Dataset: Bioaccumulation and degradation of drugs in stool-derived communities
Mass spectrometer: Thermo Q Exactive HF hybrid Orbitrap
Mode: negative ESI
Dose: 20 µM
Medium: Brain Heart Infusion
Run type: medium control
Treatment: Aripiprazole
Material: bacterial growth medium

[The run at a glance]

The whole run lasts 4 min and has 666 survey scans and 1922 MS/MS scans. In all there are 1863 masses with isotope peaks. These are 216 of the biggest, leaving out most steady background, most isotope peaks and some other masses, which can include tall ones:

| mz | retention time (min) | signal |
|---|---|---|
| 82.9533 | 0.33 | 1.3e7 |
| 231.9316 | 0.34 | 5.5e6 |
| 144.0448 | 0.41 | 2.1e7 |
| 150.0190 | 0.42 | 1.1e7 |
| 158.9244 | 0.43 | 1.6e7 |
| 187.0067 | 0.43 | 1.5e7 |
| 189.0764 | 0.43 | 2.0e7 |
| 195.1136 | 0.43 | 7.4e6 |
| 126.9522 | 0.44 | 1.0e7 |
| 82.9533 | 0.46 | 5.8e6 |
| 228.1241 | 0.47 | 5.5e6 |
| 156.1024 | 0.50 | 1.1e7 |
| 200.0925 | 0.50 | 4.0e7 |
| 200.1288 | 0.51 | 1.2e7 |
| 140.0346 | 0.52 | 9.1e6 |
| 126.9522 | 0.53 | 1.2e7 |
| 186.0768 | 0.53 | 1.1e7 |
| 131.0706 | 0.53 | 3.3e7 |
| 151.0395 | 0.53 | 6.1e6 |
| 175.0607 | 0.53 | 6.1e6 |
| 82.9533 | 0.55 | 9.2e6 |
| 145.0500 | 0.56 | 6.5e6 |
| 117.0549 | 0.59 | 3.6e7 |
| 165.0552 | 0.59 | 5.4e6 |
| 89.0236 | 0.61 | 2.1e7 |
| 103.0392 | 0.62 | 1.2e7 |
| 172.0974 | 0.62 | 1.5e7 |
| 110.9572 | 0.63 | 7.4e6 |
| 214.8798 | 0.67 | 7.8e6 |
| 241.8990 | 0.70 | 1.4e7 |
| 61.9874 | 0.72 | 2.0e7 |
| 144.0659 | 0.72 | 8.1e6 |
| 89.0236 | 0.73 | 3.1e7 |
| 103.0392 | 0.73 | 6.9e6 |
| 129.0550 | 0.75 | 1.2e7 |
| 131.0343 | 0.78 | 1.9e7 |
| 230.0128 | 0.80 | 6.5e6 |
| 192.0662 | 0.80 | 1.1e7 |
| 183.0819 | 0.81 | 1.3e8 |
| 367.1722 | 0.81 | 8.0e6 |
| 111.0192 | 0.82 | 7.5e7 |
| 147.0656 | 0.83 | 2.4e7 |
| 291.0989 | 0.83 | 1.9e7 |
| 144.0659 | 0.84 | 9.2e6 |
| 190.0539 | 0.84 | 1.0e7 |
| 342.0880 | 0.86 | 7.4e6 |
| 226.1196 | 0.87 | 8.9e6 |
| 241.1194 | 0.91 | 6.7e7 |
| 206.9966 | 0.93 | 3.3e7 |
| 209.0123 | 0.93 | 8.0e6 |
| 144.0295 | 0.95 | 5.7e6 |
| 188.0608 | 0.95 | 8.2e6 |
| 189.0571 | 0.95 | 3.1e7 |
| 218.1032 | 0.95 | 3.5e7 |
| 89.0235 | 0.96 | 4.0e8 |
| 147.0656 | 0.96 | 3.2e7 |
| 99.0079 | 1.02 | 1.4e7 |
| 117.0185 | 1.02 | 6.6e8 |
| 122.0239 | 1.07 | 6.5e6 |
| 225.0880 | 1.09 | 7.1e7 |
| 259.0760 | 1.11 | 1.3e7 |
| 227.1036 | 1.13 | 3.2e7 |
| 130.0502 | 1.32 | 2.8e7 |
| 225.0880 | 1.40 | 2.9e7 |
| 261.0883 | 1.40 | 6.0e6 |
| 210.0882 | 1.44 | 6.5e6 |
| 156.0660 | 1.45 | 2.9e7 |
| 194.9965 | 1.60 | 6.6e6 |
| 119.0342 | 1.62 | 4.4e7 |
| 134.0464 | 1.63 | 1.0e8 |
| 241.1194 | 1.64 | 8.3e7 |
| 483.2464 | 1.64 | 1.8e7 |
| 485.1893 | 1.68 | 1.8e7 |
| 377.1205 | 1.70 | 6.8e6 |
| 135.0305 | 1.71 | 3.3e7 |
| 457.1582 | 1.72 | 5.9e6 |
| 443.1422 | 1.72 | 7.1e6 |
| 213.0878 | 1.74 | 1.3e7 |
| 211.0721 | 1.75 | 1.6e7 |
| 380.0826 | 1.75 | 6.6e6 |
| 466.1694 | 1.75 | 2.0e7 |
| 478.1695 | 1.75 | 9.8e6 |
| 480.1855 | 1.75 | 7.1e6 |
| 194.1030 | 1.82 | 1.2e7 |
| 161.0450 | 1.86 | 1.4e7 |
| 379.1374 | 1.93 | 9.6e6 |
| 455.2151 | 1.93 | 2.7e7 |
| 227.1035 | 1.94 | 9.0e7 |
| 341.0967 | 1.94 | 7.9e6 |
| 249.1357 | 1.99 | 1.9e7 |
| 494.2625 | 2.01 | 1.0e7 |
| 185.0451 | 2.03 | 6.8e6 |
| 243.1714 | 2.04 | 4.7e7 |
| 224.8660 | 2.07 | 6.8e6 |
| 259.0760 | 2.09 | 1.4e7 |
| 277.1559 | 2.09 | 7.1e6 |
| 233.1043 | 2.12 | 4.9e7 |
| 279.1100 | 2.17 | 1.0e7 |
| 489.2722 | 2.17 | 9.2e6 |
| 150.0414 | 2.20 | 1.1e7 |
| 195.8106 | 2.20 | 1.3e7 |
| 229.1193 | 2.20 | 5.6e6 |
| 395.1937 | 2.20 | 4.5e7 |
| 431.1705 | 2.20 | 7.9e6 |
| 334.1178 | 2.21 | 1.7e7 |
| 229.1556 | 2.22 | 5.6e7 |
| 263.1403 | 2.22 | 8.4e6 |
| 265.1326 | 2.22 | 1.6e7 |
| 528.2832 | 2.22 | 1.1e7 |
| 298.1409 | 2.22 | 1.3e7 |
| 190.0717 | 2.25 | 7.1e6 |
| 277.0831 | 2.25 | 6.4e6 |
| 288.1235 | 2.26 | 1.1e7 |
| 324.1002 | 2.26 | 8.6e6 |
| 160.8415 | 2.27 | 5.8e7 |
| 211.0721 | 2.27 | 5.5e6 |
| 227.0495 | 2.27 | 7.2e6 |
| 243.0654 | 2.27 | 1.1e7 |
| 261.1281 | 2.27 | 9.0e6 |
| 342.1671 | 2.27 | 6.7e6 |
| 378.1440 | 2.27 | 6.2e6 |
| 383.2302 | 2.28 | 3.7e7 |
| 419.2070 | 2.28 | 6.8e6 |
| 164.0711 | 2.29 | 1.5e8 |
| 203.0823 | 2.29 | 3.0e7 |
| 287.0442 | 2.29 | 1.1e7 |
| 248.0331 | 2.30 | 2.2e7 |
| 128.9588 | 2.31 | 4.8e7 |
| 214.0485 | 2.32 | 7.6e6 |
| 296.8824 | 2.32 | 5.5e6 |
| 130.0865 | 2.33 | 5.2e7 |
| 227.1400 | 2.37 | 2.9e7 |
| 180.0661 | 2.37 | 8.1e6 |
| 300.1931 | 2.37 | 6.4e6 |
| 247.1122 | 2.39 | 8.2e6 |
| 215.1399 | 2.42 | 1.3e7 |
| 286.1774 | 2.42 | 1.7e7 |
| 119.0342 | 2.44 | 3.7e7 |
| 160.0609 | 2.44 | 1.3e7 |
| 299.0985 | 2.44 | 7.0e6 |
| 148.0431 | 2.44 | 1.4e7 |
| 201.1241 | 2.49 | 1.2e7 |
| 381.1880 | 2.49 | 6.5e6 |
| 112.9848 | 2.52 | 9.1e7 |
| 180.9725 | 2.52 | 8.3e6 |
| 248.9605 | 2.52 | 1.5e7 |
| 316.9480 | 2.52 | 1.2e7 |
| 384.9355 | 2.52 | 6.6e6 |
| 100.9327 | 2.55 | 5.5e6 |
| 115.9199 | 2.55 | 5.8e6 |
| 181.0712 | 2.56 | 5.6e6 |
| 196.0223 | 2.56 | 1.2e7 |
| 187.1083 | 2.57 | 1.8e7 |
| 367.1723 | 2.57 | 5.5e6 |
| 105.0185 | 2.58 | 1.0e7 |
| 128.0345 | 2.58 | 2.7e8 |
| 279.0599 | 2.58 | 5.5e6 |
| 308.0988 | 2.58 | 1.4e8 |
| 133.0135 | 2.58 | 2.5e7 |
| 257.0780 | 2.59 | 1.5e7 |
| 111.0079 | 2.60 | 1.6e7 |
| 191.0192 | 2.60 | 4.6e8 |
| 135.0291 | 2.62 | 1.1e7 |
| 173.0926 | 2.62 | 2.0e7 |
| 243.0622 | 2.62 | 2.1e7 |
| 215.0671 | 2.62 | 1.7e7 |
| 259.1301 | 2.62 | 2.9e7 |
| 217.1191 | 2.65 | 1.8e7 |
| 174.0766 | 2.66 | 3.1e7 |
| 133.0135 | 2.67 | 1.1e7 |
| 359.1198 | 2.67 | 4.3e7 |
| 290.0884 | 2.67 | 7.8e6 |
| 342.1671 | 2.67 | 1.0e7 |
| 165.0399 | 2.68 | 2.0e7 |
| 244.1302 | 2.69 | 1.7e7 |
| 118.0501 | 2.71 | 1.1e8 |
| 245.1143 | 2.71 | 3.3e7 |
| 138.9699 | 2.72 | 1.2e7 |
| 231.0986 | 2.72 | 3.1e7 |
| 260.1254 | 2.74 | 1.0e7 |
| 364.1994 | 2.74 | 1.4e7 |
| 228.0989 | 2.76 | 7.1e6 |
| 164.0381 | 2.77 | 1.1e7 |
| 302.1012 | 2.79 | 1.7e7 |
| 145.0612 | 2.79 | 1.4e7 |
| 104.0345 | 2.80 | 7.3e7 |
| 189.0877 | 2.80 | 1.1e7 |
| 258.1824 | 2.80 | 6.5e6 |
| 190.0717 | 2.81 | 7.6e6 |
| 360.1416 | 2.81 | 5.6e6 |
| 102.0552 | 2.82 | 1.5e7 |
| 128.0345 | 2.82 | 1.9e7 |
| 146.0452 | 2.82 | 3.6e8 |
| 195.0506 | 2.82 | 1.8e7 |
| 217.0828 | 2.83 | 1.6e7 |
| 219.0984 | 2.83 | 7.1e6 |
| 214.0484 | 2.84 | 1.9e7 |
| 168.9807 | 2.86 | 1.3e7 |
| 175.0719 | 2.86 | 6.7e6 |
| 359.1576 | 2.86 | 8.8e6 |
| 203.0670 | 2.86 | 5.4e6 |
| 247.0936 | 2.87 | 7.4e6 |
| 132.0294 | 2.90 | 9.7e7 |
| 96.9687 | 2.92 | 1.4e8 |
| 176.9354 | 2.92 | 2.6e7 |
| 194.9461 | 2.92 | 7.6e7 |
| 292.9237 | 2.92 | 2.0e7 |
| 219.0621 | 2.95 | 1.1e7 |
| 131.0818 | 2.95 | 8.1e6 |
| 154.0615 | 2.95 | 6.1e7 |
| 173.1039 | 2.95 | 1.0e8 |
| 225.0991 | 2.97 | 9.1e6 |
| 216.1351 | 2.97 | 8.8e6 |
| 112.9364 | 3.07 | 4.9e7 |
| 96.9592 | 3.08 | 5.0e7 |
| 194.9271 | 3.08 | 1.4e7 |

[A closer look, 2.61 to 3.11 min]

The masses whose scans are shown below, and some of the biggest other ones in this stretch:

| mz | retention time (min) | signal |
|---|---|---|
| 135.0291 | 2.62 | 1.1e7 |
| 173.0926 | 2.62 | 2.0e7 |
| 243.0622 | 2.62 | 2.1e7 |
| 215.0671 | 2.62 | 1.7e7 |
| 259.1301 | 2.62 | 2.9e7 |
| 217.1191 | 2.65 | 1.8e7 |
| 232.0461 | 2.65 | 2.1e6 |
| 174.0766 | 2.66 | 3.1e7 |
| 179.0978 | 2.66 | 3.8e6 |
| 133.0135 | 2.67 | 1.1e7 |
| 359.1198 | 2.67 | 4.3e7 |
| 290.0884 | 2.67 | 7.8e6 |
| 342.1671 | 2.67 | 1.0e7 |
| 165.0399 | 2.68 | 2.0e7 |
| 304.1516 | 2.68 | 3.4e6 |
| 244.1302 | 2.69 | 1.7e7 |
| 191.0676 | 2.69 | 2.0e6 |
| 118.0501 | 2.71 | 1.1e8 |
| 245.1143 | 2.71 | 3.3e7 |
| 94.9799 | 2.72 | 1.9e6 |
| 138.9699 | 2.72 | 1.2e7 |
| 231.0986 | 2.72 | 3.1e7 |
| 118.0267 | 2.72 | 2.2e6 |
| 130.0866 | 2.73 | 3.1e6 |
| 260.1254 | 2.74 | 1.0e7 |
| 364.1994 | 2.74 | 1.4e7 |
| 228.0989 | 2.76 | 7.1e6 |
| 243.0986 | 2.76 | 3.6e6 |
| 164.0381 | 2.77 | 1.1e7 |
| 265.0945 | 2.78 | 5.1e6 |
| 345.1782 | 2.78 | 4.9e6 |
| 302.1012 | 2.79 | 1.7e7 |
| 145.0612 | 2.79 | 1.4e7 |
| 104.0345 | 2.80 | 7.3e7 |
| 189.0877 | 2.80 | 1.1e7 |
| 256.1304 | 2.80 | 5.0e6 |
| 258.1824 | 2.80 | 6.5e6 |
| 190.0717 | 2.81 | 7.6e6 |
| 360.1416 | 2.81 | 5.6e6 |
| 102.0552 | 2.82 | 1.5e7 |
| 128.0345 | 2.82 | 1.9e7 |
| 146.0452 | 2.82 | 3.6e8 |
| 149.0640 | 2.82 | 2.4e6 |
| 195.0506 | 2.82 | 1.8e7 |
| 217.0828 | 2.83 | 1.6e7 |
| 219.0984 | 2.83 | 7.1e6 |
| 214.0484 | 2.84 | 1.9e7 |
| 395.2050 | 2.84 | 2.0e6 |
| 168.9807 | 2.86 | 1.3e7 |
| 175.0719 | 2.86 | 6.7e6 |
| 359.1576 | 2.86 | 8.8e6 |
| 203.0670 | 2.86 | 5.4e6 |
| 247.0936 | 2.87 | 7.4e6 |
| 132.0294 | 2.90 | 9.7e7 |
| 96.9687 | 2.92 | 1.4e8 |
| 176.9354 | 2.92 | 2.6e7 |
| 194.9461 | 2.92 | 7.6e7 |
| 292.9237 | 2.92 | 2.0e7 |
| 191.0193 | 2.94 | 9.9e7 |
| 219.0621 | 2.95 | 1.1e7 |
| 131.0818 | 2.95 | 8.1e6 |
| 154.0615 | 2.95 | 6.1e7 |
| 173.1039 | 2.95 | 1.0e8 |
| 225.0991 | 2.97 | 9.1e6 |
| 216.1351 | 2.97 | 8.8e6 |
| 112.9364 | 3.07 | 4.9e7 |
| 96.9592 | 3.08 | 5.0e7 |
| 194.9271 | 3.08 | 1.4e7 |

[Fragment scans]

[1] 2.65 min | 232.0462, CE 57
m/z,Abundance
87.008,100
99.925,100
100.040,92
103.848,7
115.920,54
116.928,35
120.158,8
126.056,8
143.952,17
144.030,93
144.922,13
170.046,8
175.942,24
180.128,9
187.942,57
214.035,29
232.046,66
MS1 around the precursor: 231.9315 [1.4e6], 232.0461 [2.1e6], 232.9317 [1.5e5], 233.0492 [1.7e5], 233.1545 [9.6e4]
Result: C8H10NO7-; most likely C8H11NO7 as [M-H]-. No structure assigned. Estimated probability 0.98.
Peaks:
- m/z 232.046 C8H10NO7- precursor
- m/z 214.035 C8H8NO6- (H2O lost)
- m/z 170.046 C7H8NO4- (CH2O3 lost)
- m/z 144.030 C5H6NO4- (C3H4O3 lost)
- m/z 126.056 C6H8NO2- (C2H2O5 lost)
- m/z 100.040 C4H6NO2- (C4H4O5 lost)
- m/z 87.008 C3H3O3- (C5H7NO4 lost)

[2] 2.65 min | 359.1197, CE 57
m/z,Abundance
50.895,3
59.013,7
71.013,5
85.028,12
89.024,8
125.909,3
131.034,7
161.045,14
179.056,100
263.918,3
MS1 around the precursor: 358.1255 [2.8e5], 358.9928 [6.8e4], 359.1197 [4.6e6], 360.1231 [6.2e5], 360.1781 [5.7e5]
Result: Ion formula C12H23O12-; adduct and structure open. Estimated probability 0.99. Class: Organooxygen compounds.
Peaks:
- m/z 179.056 C6H11O6- (C6H12O6 lost)
- m/z 161.045 C6H9O5- (C6H14O7 lost)
- m/z 131.034 C5H7O4-
- m/z 89.024 C3H5O3-
- m/z 85.028 C4H5O2-
- m/z 71.013 C3H3O2-
- m/z 59.013 C2H3O2-

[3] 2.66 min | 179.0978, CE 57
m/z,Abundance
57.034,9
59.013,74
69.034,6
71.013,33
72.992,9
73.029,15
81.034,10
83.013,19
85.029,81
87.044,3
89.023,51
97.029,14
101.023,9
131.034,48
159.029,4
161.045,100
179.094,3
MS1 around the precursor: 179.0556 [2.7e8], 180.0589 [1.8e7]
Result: No confident match or formula. The spectrum may be mixed.

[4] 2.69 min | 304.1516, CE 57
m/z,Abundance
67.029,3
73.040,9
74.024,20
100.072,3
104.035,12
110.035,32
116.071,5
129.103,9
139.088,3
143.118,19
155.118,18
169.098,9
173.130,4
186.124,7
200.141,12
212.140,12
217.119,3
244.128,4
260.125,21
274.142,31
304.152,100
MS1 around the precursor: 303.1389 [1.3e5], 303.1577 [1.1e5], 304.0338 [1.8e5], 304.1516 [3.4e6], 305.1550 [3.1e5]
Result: Ion formula probably C12H22N3O6-. Estimated probability 0.51.
Peaks:
- m/z 304.152 C12H22N3O6- precursor
- m/z 274.142 C11H20N3O5- (CH2O lost)
- m/z 260.125 C10H18N3O5- (C2H4O lost)
- m/z 244.128 C10H18N3O4- (C2H4O2 lost)
- m/z 217.119 C9H17N2O4- (C3H5NO2 lost)
- m/z 212.140 C10H18N3O2- (C2H4O4 lost)
- m/z 186.124 C8H16N3O2- (C4H6O4 lost)
- m/z 173.130 C8H17N2O2- (C4H5NO4 lost)
- m/z 169.098 C8H13N2O2- (C4H9NO4 lost)
- m/z 155.118 C8H15N2O- (C4H7NO5 lost)
- m/z 143.118 C7H15N2O- (C5H7NO5 lost)
- m/z 139.088 C7H11N2O- (C5H11NO5 lost)
- m/z 129.103 C6H13N2O- (C6H9NO5 lost)
- m/z 116.071 C5H10NO2- (C7H12N2O4 lost)
- m/z 110.035 C4H4N3O- (C8H18O5 lost)
- m/z 104.035 C3H6NO3-
- m/z 74.024 C2H4NO2-
- m/z 73.040 C2H5N2O-
- m/z 67.029 C3H3N2-

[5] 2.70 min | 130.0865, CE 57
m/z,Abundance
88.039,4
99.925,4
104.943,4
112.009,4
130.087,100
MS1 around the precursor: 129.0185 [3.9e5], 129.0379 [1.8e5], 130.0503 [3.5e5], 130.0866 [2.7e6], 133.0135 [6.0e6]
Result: Ion formula probably C6H12NO2-. This scan alone may not settle the call.

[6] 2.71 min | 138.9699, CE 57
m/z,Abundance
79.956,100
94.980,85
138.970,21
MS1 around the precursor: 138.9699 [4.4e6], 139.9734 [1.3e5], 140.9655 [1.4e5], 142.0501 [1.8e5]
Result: Likely Sulfoacetic acid, O=C(O)CS(=O)(=O)O (C2H4O5S, [M-H]-). Estimated probability 0.80. Class: Organic sulfonic acids and derivatives.
Peaks:
- m/z 138.970 C2H3O5S- precursor
- m/z 94.980 CH3O3S- (CO2 lost)
Ranked candidates for C2H4O5S [M-H]-:
- Sulfoacetic acid, O=C(O)CS(=O)(=O)O, p=0.80
- not listed, p=0.20

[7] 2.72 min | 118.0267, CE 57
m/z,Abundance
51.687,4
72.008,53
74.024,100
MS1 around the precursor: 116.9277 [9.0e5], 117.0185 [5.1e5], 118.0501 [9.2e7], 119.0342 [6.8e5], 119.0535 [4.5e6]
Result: Ion formula probably C2H4N3O3-. This scan alone may not settle the call. The spectrum may be mixed.

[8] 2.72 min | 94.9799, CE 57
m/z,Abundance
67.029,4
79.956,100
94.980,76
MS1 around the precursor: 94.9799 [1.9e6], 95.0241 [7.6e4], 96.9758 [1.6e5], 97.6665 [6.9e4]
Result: Appears at about the same time as scan 6, which has this ion among its fragments, so it may be a piece broken off in the ion source. Without that clue: Tentatively Methanesulfonic acid, CS(=O)(=O)O or a related isomer (CH4O3S, [M-H]-). Estimated probability 0.51.
Ranked candidates for CH4O3S [M-H]-:
- Methanesulfonic acid, CS(=O)(=O)O, p=0.48
- not listed, p=0.52

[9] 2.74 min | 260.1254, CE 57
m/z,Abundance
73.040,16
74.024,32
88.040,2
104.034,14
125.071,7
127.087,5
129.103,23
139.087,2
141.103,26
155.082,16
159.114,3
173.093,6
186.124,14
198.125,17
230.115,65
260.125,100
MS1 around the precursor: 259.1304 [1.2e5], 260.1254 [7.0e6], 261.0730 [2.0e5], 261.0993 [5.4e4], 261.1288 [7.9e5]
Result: Losses from the precursor: CH2O to 230.115, C2H2O3 to 186.124. Formula candidates: C10H18N3O5-, score 0.66. Top candidate: [M-H]- of C10H19N3O5. If C10H18N3O5-: assigned ions: 230.115 C9H16N3O4-, 198.125 C9H16N3O2-, 186.124 C8H16N3O2-, 173.093 C7H13N2O3-, 159.114 C7H15N2O2-, 155.082 C7H11N2O2-, 141.103 C7H13N2O-, 129.103 C6H13N2O-, 127.087 C6H11N2O-, 125.071 C6H9N2O-, 104.034 C3H6NO3-, 74.024 C2H4NO2-, 73.040 C2H5N2O-.

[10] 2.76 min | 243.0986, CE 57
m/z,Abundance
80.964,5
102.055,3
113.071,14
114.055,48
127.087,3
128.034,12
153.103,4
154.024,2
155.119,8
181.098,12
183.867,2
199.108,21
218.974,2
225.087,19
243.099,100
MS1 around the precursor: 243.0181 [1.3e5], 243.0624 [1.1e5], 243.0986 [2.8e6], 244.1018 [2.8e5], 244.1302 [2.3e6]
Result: Tentatively Prolylglutamic acid, O=C(O)CCC(NC(=O)C1CCCN1)C(=O)O or a related isomer (C10H16N2O5, [M-H]-). Estimated probability 0.60. Class: Carboxylic acids and derivatives.
Peaks:
- m/z 243.099 C10H15N2O5- precursor
- m/z 225.087 C10H13N2O4- (H2O lost)
- m/z 199.108 C9H15N2O3- (CO2 lost)
- m/z 181.098 C9H13N2O2- (CH2O3 lost)
- m/z 155.119 C8H15N2O- (C2O4 lost)
- m/z 153.103 C8H13N2O- (C2H2O4 lost)
- m/z 128.034 C5H6NO3- (C5H9NO2 lost)
- m/z 127.087 C6H11N2O- (C4H4O4 lost)
- m/z 114.055 C5H8NO2- (C5H7NO3 lost)
- m/z 113.071 C5H9N2O- (C5H6O4 lost)
- m/z 102.055 C4H8NO2- (C6H7NO3 lost)

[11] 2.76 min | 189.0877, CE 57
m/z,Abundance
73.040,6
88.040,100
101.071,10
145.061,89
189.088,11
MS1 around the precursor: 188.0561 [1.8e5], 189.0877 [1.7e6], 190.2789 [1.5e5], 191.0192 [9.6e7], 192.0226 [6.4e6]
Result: Tentatively H-thr-ala-oh, CC(NC(=O)C(N)C(C)O)C(=O)O or a related isomer (C7H14N2O4, [M-H]-). Estimated probability 0.57. Class: Carboxylic acids and derivatives.
Peaks:
- m/z 189.088 C7H13N2O4- precursor
- m/z 145.061 C5H9N2O3- (C2H4O lost)
- m/z 101.071 C4H9N2O- (C3H4O3 lost)
- m/z 88.040 C3H6NO2- (C4H7NO2 lost)
- m/z 73.040 C2H5N2O- (C5H8O3 lost)

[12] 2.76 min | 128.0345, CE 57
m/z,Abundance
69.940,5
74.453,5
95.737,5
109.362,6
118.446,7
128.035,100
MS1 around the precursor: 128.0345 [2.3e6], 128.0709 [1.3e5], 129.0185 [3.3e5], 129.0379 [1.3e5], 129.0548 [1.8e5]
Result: Ion formula C5H6NO3-; adduct and structure open. This ion alone may not settle the call.

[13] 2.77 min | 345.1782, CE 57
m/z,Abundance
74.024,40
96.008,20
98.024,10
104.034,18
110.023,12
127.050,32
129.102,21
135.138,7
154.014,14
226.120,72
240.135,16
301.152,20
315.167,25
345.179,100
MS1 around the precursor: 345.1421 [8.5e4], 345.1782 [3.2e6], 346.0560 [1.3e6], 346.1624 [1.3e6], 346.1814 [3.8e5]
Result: Likely magnesium adduct ion: MgC18H27NO4-. Estimated probability 0.54.

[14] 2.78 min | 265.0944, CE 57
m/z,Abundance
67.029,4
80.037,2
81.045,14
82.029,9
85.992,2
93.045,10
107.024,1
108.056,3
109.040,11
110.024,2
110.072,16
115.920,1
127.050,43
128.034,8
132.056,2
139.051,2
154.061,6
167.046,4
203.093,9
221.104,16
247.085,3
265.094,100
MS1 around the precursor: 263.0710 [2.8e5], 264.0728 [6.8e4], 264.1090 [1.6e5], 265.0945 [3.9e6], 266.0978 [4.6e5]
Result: [M-H]- of C11H14N4O4; probably O=C1CCC(C(=O)NC(Cc2cnc[nH]2)C(=O)O)N1 or a near isomer. Estimated probability 0.71. Class: Carboxylic acids and derivatives.
Peaks:
- m/z 265.094 C11H13N4O4- precursor
- m/z 221.104 C10H13N4O2- (CO2 lost)
- m/z 203.093 C10H11N4O- (CH2O3 lost)
- m/z 167.046 C7H7N2O3- (C4H6N2O lost)
- m/z 154.061 C6H8N3O2- (C5H5NO2 lost)
- m/z 139.051 C6H7N2O2- (C5H6N2O2 lost)
- m/z 132.056 C7H6N3- (C4H7NO4 lost)
- m/z 128.034 C5H6NO3- (C6H7N3O lost)
- m/z 127.050 C5H7N2O2- (C6H6N2O2 lost)
- m/z 110.072 C5H8N3- (C6H5NO4 lost)
- m/z 110.024 C5H4NO2- (C6H9N3O2 lost)
- m/z 109.040 C5H5N2O- (C6H8N2O3 lost)
- m/z 108.056 C5H6N3- (C6H7NO4 lost)
- m/z 93.045 C5H5N2- (C6H8N2O4 lost)
- m/z 82.029 C4H4NO- (C7H9N3O3 lost)
- m/z 81.045 C4H5N2- (C7H8N2O4 lost)
- m/z 67.029 C3H3N2- (C8H10N2O4 lost)

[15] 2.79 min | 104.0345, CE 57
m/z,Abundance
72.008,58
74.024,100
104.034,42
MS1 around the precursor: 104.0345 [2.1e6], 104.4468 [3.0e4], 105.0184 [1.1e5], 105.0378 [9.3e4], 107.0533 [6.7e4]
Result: [M-H]- of C3H7NO3; best candidate, uncertain: SERINE, NC(CO)C(=O)O. Estimated probability 0.53.
Peaks:
- m/z 104.034 C3H6NO3- precursor
- m/z 74.024 C2H4NO2- (CH2O lost)
- m/z 72.008 C2H2NO2- (CH4O lost)
Ranked candidates for C3H7NO3 [M-H]-:
- SERINE, NC(CO)C(=O)O, p=0.53
- 2,3-dihydroxypropanamide, NC(=O)C(O)CO, p=0.25
- not listed, p=0.22

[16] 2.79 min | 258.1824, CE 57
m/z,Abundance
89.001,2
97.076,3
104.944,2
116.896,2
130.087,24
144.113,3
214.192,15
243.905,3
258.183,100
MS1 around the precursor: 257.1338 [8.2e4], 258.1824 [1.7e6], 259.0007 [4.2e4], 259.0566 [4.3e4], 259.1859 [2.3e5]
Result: [M-H]- of C12H25N3O3; probably H-Lys-Leu-OH, CC(C)CC(NC(=O)C(N)CCCCN)C(=O)O or a near isomer. Estimated probability 0.70. Class: Carboxylic acids and derivatives.
Peaks:
- m/z 258.183 C12H24N3O3- precursor
- m/z 214.192 C11H24N3O- (CO2 lost)
- m/z 144.113 C6H14N3O- (C6H10O2 lost)
- m/z 130.087 C6H12NO2- (C6H12N2O lost)
- m/z 97.076 C5H9N2- (C7H15NO3 lost)
Ranked candidates for C12H25N3O3 [M-H]-:
- H-Lys-Leu-OH, CC(C)CC(NC(=O)C(N)CCCCN)C(=O)O, p=0.37
- Lysyl-Isoleucine, CCC(C)C(NC(=O)C(N)CCCCN)C(=O)O, p=0.14
- not listed, p=0.49

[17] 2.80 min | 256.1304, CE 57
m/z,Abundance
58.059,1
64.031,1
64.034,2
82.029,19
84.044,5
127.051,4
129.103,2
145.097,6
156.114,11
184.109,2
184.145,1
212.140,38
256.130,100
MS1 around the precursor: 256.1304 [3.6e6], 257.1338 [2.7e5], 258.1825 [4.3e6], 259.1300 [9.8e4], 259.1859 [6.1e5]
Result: Tentatively PyroGlu-Lys, NCCCCC(NC(=O)C1CCC(=O)N1)C(=O)O or a related isomer (C11H19N3O4, [M-H]-). Estimated probability 0.70. Class: Carboxylic acids and derivatives.
Peaks:
- m/z 256.130 C11H18N3O4- precursor
- m/z 212.140 C10H18N3O2- (CO2 lost)
- m/z 184.109 C8H14N3O2- (C3H4O2 lost)
- m/z 156.114 C7H14N3O- (C4H4O3 lost)
- m/z 145.097 C6H13N2O2- (C5H5NO2 lost)
- m/z 129.103 C6H13N2O- (C5H5NO3 lost)
- m/z 127.051 C5H7N2O2- (C6H11NO2 lost)
- m/z 84.044 C4H6NO- (C7H12N2O3 lost)
- m/z 82.029 C4H4NO- (C7H14N2O3 lost)

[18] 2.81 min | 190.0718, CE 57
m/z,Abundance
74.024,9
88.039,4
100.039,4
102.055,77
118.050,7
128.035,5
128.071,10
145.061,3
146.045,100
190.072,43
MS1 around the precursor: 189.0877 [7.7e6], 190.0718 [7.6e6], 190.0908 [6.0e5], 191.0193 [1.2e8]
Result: [M-H]- of C7H13NO5; best candidate, uncertain: N-lactoylthreonine, CC(O)C(=O)NC(C(=O)O)C(C)O. Estimated probability 0.65. Class: Carboxylic acids and derivatives.
Peaks:
- m/z 190.072 C7H12NO5- precursor
- m/z 146.045 C5H8NO4- (C2H4O lost)
- m/z 128.071 C6H10NO2- (CH2O3 lost)
- m/z 128.035 C5H6NO3- (C2H6O2 lost)
- m/z 118.050 C4H8NO3- (C3H4O2 lost)
- m/z 102.055 C4H8NO2- (C3H4O3 lost)
- m/z 100.039 C4H6NO2- (C3H6O3 lost)
- m/z 74.024 C2H4NO2- (C5H8O3 lost)
Ranked candidates for C7H13NO5 [M-H]-:
- N-lactoylthreonine, CC(O)C(=O)NC(C(=O)O)C(C)O, p=0.65
- not listed, p=0.35

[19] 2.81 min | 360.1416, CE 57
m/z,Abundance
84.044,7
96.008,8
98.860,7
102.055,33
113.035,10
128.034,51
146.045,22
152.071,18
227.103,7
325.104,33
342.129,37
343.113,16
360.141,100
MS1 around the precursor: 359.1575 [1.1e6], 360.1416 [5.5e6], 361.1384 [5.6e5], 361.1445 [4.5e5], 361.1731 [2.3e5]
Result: Tentatively Asp-Val-Glu, CC(C)C(NC(=O)C(N)CC(=O)O)C(=O)NC(CCC(=O)O)C(=O)O or a related isomer (C14H23N3O8, [M-H]-). Estimated probability 0.69. Class: Polypeptides.
Peaks:
- m/z 360.141 C14H22N3O8- precursor
- m/z 343.113 C14H19N2O8- (NH3 lost)
- m/z 342.129 C14H20N3O7- (H2O lost)
- m/z 325.104 C14H17N2O7- (H2O + NH3 lost)
- m/z 227.103 C10H15N2O4- (C4H7NO4 lost)
- m/z 152.071 C8H10NO2-
- m/z 146.045 C5H8NO4-
- m/z 128.034 C5H6NO3-
- m/z 113.035 C4H5N2O2-
- m/z 102.055 C4H8NO2-
- m/z 96.008 C4H2NO2-
- m/z 84.044 C4H6NO-

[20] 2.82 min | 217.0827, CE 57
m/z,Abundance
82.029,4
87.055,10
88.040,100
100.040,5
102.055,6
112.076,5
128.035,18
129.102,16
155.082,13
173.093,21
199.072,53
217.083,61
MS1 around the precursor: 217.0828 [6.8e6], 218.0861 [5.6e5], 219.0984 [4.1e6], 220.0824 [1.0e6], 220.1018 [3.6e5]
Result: [M-H]- of C8H14N2O5; probably Alanine glutamate, CC(N)C(=O)NC(CCC(=O)O)C(=O)O or a near isomer. Estimated probability 0.76. Class: Carboxylic acids and derivatives.
Peaks:
- m/z 217.083 C8H13N2O5- precursor
- m/z 199.072 C8H11N2O4- (H2O lost)
- m/z 173.093 C7H13N2O3- (CO2 lost)
- m/z 155.082 C7H11N2O2- (CH2O3 lost)
- m/z 129.102 C6H13N2O- (C2O4 lost)
- m/z 128.035 C5H6NO3- (C3H7NO2 lost)
- m/z 112.076 C6H10NO- (C2H3NO4 lost)
- m/z 102.055 C4H8NO2- (C4H5NO3 lost)
- m/z 100.040 C4H6NO2- (C4H7NO3 lost)
- m/z 88.040 C3H6NO2- (C5H7NO3 lost)
- m/z 87.055 C3H7N2O- (C5H6O4 lost)

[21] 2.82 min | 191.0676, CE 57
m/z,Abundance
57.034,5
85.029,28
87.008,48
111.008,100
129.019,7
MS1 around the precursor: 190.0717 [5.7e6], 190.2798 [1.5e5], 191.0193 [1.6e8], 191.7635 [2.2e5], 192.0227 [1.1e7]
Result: Ion formula probably C6H11N2O5-. Estimated probability 0.80. The spectrum may be mixed.
Peaks:
- m/z 129.019 C5H5O4- (CH6N2O lost)
- m/z 111.008 C5H3O3-
- m/z 87.008 C3H3O3- (C3H8N2O2 lost)
- m/z 85.029 C4H5O2- (C2H6N2O3 lost)
- m/z 57.034 C3H5O- (C3H6N2O4 lost)

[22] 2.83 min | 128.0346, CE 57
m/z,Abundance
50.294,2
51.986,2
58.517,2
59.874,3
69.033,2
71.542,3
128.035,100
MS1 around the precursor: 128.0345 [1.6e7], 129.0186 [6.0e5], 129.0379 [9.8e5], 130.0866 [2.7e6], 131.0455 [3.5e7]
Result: Appears at about the same time as scan 20, which has this ion among its fragments, so it may be a piece formed before the scan. From this scan alone: Ion formula C5H6NO3-; adduct and structure open. This ion alone may not settle the call.

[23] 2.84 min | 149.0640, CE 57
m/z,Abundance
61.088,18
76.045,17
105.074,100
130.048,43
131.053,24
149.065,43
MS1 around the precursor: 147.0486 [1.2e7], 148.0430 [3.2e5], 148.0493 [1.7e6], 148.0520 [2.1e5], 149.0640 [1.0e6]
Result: Ion formula probably C6H13O2S-. Estimated probability 0.71.
Peaks:
- m/z 131.053 C6H11OS- (H2O lost)
- m/z 105.074 C5H13S- (CO2 lost)

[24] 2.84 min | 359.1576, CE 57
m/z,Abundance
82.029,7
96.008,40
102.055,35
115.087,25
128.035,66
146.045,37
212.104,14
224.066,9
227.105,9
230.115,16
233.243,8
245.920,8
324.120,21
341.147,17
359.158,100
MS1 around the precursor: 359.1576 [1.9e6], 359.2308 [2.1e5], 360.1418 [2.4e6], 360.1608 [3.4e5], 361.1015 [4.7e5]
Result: Tentatively Val-Asn-Glu, CC(C)C(N)C(=O)NC(CC(N)=O)C(=O)NC(CCC(=O)O)C(=O)O or a related isomer (C14H24N4O7, [M-H]-). Estimated probability 0.54. Class: Polypeptides.
Peaks:
- m/z 359.158 C14H23N4O7- precursor
- m/z 341.147 C14H21N4O6- (H2O lost)
- m/z 324.120 C14H18N3O6- (H2O + NH3 lost)
- m/z 224.066 C9H10N3O4- (C5H13NO3 lost)
- m/z 212.104 C9H14N3O3- (C5H9NO4 lost)
- m/z 146.045 C5H8NO4-
- m/z 128.035 C5H6NO3-
- m/z 115.087 C5H11N2O-
- m/z 102.055 C4H8NO2-
- m/z 96.008 C4H2NO2-
- m/z 82.029 C4H4NO-

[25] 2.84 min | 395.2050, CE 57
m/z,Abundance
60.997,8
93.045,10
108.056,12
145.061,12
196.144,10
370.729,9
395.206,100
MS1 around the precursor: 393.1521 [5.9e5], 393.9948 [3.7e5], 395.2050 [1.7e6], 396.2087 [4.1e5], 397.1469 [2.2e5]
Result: C17H27N6O5-; most likely C17H28N6O5 as [M-H]-. No structure assigned. Estimated probability 0.92. Class: Polypeptides. This scan alone may not settle the call.
Peaks:
- m/z 395.206 C17H27N6O5- precursor
- m/z 196.144 C10H18N3O- (C7H9N3O4 lost)
- m/z 145.061 C5H9N2O3-
- m/z 108.056 C5H6N3-
- m/z 93.045 C5H5N2-
Ranked candidates for C17H28N6O5 [M-H]-:
- CC(C)CC(NC(=O)C(N)Cc1cnc[nH]1)C(=O)NC(CCC(N)=O)C(=O)O, p=0.06
- CCC(C)C(NC(=O)C(N)Cc1cnc[nH]1)C(=O)NC(CCC(N)=O)C(=O)O, p=0.05
- not listed, p=0.89

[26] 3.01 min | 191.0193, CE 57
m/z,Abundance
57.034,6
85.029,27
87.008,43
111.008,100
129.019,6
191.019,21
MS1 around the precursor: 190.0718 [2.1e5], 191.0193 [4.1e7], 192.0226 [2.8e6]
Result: Level 2: Citric acid | C6H8O7 | [M-H]- | O=C(O)CC(O)(CC(=O)O)C(=O)O. Compound class: Organic acids and derivatives / Carboxylic acids and derivatives.
Peaks:
- m/z 191.019 C6H7O7- precursor
- m/z 129.019 C5H5O4- (CH2O3 lost)
- m/z 111.008 C5H3O3- (CH4O4 lost)
- m/z 87.008 C3H3O3- (C3H4O4 lost)
- m/z 85.029 C4H5O2- (C2H2O5 lost)
- m/z 57.034 C3H5O- (C3H2O6 lost)

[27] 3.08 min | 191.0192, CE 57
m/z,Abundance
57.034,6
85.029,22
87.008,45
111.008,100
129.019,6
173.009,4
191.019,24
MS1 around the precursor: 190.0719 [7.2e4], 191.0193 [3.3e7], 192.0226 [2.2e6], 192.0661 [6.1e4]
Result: C6H8O7, seen as [M-H]-. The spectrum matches Citric acid, OC(=O)CC(O)(CC(=O)O)C(=O)O (MSI level 2). Belongs to Carboxylic acids and derivatives.
Peaks:
- m/z 191.019 C6H7O7- precursor
- m/z 173.009 C6H5O6- (H2O lost)
- m/z 129.019 C5H5O4- (CH2O3 lost)
- m/z 111.008 C5H3O3- (CH4O4 lost)
- m/z 87.008 C3H3O3- (C3H4O4 lost)
- m/z 85.029 C4H5O2- (C2H2O5 lost)
- m/z 57.034 C3H5O- (C3H2O6 lost)

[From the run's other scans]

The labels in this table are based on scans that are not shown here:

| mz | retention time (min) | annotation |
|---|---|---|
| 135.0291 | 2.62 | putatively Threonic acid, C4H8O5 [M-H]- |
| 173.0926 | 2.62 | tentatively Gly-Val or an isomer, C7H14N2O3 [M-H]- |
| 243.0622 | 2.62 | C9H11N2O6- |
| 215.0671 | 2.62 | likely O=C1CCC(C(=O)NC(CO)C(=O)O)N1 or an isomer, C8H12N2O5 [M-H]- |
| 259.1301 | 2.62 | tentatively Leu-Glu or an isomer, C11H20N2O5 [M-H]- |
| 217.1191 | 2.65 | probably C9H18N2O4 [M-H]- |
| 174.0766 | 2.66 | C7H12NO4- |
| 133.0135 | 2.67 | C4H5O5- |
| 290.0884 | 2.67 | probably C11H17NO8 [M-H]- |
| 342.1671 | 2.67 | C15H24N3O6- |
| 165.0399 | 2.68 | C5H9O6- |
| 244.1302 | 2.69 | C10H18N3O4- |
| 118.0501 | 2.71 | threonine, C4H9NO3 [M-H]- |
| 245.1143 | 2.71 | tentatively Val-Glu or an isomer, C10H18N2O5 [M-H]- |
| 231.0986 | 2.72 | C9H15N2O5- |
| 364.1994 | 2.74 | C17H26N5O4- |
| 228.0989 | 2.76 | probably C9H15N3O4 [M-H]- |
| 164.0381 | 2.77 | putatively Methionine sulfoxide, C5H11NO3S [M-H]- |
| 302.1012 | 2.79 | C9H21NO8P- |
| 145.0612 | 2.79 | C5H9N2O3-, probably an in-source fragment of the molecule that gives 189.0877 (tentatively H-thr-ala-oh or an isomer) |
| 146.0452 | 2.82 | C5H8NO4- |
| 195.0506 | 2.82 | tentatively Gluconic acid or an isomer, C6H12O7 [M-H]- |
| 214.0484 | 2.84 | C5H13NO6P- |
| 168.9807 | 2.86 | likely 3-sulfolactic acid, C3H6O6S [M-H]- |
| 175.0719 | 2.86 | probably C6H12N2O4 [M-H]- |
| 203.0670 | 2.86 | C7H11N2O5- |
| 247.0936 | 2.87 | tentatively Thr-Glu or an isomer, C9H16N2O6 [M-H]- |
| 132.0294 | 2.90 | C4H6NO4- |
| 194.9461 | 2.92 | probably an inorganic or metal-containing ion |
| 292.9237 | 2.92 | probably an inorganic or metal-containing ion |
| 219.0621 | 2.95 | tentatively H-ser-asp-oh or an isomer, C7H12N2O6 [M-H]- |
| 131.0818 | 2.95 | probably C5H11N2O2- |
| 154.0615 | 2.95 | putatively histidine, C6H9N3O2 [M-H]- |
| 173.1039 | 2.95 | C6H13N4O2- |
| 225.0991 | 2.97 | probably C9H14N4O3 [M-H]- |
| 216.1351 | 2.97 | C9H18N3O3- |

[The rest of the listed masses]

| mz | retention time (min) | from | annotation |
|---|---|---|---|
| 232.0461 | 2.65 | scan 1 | probably C8H11NO7 [M-H]- |
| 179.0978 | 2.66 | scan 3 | no label |
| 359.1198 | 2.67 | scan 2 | C12H23O12- |
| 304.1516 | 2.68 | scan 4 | tentatively C12H22N3O6- |
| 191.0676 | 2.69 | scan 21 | tentatively C6H11N2O5- (the spectrum may be mixed) |
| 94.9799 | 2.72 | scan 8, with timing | tentatively Methanesulfonic acid or an isomer, CH4O3S [M-H]-, usually a lab contaminant, though it may just be an in-source fragment of the molecule that gives 138.9699 (likely Sulfoacetic acid) |
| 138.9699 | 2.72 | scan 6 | likely Sulfoacetic acid, C2H4O5S [M-H]- |
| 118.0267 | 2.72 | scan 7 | tentatively C2H4N3O3- (the spectrum may be mixed) |
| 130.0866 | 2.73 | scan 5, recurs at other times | tentatively C6H12NO2- (perhaps background, or a peak's tail) |
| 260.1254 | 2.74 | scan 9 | no label |
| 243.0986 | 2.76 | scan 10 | tentatively Prolylglutamic acid or an isomer, C10H16N2O5 [M-H]- |
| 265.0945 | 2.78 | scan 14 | likely O=C1CCC(C(=O)NC(Cc2cnc[nH]2)C(=O)O)N1 or an isomer, C11H14N4O4 [M-H]- |
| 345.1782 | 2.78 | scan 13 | probably a magnesium adduct ion |
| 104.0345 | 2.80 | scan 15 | tentatively SERINE, C3H7NO3 [M-H]- |
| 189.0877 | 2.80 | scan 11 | tentatively H-thr-ala-oh or an isomer, C7H14N2O4 [M-H]- |
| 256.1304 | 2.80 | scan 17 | tentatively PyroGlu-Lys or an isomer, C11H19N3O4 [M-H]- |
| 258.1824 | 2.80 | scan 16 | likely H-Lys-Leu-OH or an isomer, C12H25N3O3 [M-H]- |
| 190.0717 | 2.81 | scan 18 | tentatively N-lactoylthreonine, C7H13NO5 [M-H]- |
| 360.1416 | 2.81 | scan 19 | tentatively Asp-Val-Glu or an isomer, C14H23N3O8 [M-H]- |
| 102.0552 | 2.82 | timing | probably an in-source fragment of the molecule that gives 190.0717 (tentatively N-lactoylthreonine) |
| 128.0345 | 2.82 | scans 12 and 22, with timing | C5H6NO3-, probably an in-source fragment of the molecule that gives 217.0828 (likely Alanine glutamate or an isomer) |
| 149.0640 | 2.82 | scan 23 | tentatively C6H13O2S- |
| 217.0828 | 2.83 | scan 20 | likely Alanine glutamate or an isomer, C8H14N2O5 [M-H]- |
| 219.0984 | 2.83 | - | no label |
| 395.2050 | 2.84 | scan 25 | probably C17H28N6O5 [M-H]- |
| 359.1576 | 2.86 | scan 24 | tentatively Val-Asn-Glu or an isomer, C14H24N4O7 [M-H]- |
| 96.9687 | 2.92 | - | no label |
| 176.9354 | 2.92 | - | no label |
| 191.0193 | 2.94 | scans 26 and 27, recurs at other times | putatively Citric acid, C6H8O7 [M-H]- (perhaps background, or a peak's tail) |
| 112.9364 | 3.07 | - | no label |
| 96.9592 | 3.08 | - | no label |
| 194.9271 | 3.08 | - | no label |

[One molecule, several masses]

- At 2.80 min, 2 masses probably come from one molecule, tentatively H-thr-ala-oh or an isomer (C7H14N2O4): 189.0877 [M-H]- and 145.0612 fragment.
- At 2.81 min, 2 masses probably come from one molecule, tentatively N-lactoylthreonine (C7H13NO5): 190.0717 [M-H]- and 102.0552 fragment.
- At 2.83 min, 2 masses probably come from one molecule, likely Alanine glutamate or an isomer (C8H14N2O5): 217.0828 [M-H]- and 128.0345 fragment.